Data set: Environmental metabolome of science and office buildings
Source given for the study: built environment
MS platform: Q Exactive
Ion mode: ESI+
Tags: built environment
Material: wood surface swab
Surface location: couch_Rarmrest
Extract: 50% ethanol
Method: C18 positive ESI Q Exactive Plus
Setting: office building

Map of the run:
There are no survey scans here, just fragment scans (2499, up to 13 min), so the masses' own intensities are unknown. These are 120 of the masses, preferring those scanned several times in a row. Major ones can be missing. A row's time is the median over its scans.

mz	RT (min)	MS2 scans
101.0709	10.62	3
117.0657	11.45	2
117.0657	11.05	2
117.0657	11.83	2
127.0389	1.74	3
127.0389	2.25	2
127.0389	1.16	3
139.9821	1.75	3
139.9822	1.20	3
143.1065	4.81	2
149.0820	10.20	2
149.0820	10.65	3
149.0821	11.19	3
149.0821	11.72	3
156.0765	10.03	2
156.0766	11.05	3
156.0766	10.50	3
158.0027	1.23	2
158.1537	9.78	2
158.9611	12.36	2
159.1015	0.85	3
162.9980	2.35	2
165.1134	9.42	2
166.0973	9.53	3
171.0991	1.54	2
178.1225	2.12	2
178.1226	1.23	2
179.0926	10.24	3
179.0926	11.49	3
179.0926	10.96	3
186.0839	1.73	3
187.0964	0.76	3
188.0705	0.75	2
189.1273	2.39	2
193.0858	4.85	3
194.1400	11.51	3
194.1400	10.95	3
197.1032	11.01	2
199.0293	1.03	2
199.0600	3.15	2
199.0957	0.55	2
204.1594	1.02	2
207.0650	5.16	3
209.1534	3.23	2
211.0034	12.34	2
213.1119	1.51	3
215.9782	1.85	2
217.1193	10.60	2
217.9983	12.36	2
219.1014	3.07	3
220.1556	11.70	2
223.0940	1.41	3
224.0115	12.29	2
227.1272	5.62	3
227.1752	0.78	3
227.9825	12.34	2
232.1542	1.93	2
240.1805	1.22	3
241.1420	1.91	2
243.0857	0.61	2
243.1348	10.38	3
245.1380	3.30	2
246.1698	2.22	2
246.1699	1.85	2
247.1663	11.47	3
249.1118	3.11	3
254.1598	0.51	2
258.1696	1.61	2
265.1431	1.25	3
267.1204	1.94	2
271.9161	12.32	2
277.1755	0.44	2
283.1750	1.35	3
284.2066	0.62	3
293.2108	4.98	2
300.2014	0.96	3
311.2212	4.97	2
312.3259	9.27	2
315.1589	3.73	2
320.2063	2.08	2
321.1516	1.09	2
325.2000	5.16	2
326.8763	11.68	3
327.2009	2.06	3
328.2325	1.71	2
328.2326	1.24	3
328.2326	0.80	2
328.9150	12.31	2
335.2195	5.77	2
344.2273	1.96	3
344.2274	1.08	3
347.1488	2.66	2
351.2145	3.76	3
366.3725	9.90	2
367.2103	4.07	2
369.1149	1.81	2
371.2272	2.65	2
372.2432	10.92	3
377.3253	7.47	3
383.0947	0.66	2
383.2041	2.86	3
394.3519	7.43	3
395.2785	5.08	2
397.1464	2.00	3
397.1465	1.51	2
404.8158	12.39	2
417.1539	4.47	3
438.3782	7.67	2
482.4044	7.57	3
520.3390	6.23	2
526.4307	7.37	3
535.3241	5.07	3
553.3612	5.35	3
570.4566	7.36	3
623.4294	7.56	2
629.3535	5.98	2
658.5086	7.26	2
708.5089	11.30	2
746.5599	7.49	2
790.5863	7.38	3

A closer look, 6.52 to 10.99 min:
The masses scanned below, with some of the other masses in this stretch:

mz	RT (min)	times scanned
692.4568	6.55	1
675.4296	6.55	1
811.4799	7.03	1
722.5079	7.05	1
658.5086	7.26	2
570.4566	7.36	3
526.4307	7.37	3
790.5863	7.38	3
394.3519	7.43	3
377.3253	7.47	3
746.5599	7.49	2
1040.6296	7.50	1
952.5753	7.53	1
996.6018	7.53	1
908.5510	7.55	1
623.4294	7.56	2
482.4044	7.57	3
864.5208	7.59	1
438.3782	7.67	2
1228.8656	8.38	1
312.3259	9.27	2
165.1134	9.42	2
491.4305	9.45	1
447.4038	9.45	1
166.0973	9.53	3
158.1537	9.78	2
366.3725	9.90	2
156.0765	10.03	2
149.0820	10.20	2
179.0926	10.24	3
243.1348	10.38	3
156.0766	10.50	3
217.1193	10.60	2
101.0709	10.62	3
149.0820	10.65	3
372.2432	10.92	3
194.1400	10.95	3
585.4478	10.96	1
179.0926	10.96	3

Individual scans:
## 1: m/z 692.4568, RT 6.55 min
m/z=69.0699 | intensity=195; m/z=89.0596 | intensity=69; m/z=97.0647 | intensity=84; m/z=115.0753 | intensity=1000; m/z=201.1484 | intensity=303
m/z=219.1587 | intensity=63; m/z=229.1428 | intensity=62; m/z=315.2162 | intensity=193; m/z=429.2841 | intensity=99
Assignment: Best ion formula, uncertain: C35H66NO12+.
Peak formulas, by exact mass: 69.0699 = C5H9+; 89.0596 = C4H9O2+; 97.0647 = C6H9O+; 115.0753 = C6H11O2+; 201.1484 = C11H21O3+; 219.1587 = C11H23O4+; 229.1428 = C12H21O4+; 315.2162 = C17H31O5+; 429.2841 = C23H41O7+

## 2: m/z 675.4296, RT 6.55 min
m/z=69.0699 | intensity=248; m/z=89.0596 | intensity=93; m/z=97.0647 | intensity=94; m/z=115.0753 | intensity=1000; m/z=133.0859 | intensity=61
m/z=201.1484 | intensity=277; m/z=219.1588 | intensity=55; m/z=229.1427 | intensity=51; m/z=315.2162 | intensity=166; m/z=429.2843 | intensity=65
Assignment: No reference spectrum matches. Candidate ion formulas, none certain: C35H63O12+, score 0.61. Top candidate: [M+H]+ of C35H62O12. If C35H63O12+: peaks explained: 429.2843 C23H41O7+, 315.2162 C17H31O5+, 229.1427 C12H21O4+, 219.1588 C11H23O4+, 201.1484 C11H21O3+, 133.0859 C6H13O3+, 115.0753 C6H11O2+, 97.0647 C6H9O+, 89.0596 C4H9O2+, 69.0699 C5H9+.

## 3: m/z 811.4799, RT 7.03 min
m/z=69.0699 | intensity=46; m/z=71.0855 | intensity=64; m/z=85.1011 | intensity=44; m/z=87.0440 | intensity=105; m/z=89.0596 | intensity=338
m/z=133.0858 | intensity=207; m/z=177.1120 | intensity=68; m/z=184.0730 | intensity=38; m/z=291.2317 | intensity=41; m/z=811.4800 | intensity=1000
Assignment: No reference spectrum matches. Formula: undetermined. Fragments with one fitting formula: 133.0858 C6H13O3+, 89.0596 C4H9O2+, 87.0440 C4H7O2+, 85.1011 C6H13+, 71.0855 C5H11+, 69.0699 C5H9+.

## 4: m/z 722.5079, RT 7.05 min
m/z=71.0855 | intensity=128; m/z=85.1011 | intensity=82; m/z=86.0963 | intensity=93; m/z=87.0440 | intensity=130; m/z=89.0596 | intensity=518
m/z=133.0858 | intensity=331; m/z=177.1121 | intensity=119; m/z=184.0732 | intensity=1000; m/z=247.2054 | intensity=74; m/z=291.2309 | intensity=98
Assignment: Precursor ion composition C41H73NO7P+; no structure assigned.
Peak formulas, by exact mass: 71.0855 = C5H11+; 85.1011 = C6H13+; 86.0963 = C5H12N+; 87.0440 = C4H7O2+; 184.0732 = C5H15NO4P+; 247.2054 = C17H27O+; 291.2309 = C19H31O2+

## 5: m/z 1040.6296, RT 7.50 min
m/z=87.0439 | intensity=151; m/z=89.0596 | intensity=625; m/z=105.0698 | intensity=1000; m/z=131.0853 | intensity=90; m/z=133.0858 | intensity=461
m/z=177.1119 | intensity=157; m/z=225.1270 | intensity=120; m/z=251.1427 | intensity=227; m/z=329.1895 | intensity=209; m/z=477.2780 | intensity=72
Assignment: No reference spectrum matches. Formula: undetermined. Fragments with one fitting formula: 133.0858 C6H13O3+, 131.0853 C10H11+, 105.0698 C8H9+, 89.0596 C4H9O2+, 87.0439 C4H7O2+.

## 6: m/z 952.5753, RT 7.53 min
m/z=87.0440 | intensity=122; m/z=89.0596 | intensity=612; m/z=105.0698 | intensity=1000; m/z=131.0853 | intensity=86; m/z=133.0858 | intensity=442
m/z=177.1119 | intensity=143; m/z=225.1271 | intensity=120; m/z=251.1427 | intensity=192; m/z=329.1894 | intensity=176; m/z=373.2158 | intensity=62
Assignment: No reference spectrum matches. Formula: undetermined. Fragments with one fitting formula: 133.0858 C6H13O3+, 131.0853 C10H11+, 105.0698 C8H9+, 89.0596 C4H9O2+, 87.0440 C4H7O2+.

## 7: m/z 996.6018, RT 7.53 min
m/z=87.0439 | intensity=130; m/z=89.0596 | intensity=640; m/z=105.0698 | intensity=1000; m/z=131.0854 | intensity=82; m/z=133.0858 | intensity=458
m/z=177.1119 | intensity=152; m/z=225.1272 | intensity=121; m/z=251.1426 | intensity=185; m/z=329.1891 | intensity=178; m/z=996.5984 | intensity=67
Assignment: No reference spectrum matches. Formula: undetermined. Fragments with one fitting formula: 133.0858 C6H13O3+, 131.0854 C10H11+, 105.0698 C8H9+, 89.0596 C4H9O2+, 87.0439 C4H7O2+.

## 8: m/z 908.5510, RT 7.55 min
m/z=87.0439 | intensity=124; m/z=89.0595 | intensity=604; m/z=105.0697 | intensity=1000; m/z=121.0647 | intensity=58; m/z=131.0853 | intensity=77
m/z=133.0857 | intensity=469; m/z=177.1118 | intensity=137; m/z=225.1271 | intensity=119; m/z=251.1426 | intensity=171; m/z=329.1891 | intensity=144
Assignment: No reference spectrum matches. Formula: undetermined. Fragments with one fitting formula: 133.0857 C6H13O3+, 131.0853 C10H11+, 121.0647 C8H9O+, 105.0697 C8H9+, 89.0595 C4H9O2+, 87.0439 C4H7O2+.

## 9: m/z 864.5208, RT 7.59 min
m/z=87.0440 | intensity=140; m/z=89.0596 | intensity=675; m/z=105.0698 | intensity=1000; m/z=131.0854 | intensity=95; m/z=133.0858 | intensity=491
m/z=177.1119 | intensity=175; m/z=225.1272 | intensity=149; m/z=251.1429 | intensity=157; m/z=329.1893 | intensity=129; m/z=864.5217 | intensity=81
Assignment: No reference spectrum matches. Formula: undetermined. Fragments with one fitting formula: 133.0858 C6H13O3+, 131.0854 C10H11+, 105.0698 C8H9+, 89.0596 C4H9O2+, 87.0440 C4H7O2+.

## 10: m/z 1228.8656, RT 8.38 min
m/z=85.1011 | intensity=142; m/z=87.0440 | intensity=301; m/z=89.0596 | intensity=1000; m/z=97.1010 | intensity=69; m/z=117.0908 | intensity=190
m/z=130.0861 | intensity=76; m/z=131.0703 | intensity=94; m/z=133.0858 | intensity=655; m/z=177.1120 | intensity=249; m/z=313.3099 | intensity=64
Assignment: Ion C60H126NO23+, likely [M+NH4]+ of C60H122O23; structure open.
Peak formulas, by exact mass: 85.1011 = C6H13+; 87.0440 = C4H7O2+; 89.0596 = C4H9O2+; 97.1010 = C7H13+; 117.0908 = C6H13O2+; 131.0703 = C6H11O3+; 133.0858 = C6H13O3+; 177.1120 = C8H17O4+; 313.3099 = C20H41O2+
Chance of each structure for C60H122O23 [M+NH4]+: CCCCCCCCCCCCCCCCOCCOCCOCCOCCOCCOCCOCCOCCOCCOCCOCCOCCOCCOCCOCCOCCOCCOCCOCCOCCOCCOCCO 0.34; CCCCCCCCCCCCCCC(C)OCCOCCOCCOCCOCCOCCOCCOCCOCCOCCOCCOCCOCCOCCOCCOCCOCCOCCOCCOCCOCCOCCO (in silico) 0.03; not listed 0.63

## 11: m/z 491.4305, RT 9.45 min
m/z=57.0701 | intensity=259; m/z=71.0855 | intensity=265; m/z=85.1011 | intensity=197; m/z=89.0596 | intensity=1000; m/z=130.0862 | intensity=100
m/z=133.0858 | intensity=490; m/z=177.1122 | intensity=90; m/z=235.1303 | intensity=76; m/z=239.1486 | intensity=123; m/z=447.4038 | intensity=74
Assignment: Ion C28H59O6+, likely [M+H]+ of C28H58O6; structure open.
Peak formulas, by exact mass: 57.0701 = C4H9+; 71.0855 = C5H11+; 85.1011 = C6H13+; 239.1486 = C10H23O6+; 447.4038 = C26H55O5+ loss of C2H4O

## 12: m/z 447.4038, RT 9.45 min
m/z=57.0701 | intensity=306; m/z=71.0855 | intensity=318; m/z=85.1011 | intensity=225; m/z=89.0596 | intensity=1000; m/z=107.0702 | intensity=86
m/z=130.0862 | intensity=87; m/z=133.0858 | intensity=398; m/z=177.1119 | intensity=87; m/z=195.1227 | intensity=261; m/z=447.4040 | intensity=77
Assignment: Tentatively 2-[2-[2-(2-octadecoxyethoxy)ethoxy]ethoxy]ethanol, CCCCCCCCCCCCCCCCCCOCCOCCOCCOCCO or a related isomer (C26H54O5, [M+H]+). Class: Organooxygen compounds.
Peak formulas, by exact mass: 57.0701 = C4H9+; 71.0855 = C5H11+; 85.1011 = C6H13+; 107.0702 = C4H11O3+; 195.1227 = C8H19O5+; 447.4040 = precursor

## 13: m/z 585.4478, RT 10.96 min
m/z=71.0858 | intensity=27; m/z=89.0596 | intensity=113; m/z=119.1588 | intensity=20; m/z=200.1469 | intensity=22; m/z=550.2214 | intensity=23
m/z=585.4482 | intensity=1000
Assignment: Ion C35H62NaO5+, likely [M+Na]+ of C35H62O5; structure open. Another ion of the same compound would help confirm this.
Peak formulas, by exact mass: 71.0858 = C5H11+; 585.4482 = precursor

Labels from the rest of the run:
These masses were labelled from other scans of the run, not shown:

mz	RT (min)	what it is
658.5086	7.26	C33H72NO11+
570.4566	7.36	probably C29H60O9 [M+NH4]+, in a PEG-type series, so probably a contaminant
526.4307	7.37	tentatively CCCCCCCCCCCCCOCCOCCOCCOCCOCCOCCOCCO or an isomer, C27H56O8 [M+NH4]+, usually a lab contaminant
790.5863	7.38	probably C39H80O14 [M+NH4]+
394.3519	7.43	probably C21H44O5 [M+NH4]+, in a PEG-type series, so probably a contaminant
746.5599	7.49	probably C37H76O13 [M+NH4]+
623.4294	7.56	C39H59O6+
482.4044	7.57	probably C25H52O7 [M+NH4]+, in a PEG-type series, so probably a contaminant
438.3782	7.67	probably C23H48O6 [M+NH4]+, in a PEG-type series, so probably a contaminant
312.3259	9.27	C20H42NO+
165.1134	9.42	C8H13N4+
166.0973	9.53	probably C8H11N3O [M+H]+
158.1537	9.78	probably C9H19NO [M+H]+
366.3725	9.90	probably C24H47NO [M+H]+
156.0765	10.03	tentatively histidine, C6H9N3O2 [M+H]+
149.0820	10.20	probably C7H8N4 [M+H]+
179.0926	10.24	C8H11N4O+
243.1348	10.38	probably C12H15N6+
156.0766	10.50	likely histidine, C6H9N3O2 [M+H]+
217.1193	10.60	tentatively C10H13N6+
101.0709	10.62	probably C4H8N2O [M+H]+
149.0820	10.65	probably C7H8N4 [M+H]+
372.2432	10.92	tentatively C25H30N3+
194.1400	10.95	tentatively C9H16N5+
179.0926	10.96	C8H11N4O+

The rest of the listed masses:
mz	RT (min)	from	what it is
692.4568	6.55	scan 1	tentatively C35H66NO12+
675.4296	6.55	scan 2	unassigned
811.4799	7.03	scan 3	unassigned
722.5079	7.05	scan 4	C41H73NO7P+
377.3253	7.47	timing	probably [M+H]+ of the molecule that gives 394.3519 (C21H44O5), in a PEG-type series, so probably a contaminant
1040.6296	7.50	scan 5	unassigned
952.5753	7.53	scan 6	unassigned
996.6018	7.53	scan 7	unassigned
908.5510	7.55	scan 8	unassigned
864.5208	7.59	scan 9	unassigned
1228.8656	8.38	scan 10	probably C60H122O23 [M+NH4]+
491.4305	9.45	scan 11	probably C28H58O6 [M+H]+
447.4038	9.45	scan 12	tentatively 2-[2-[2-(2-octadecoxyethoxy)ethoxy]ethoxy]ethanol or an isomer, C26H54O5 [M+H]+, usually a lab contaminant
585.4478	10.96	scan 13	probably C35H62O5 [M+Na]+

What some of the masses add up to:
- At 7.43 min, 2 masses probably come from one molecule, C21H44O5, in a PEG-type series, so probably a contaminant: 394.3519 [M+NH4]+ and 377.3253 [M+H]+.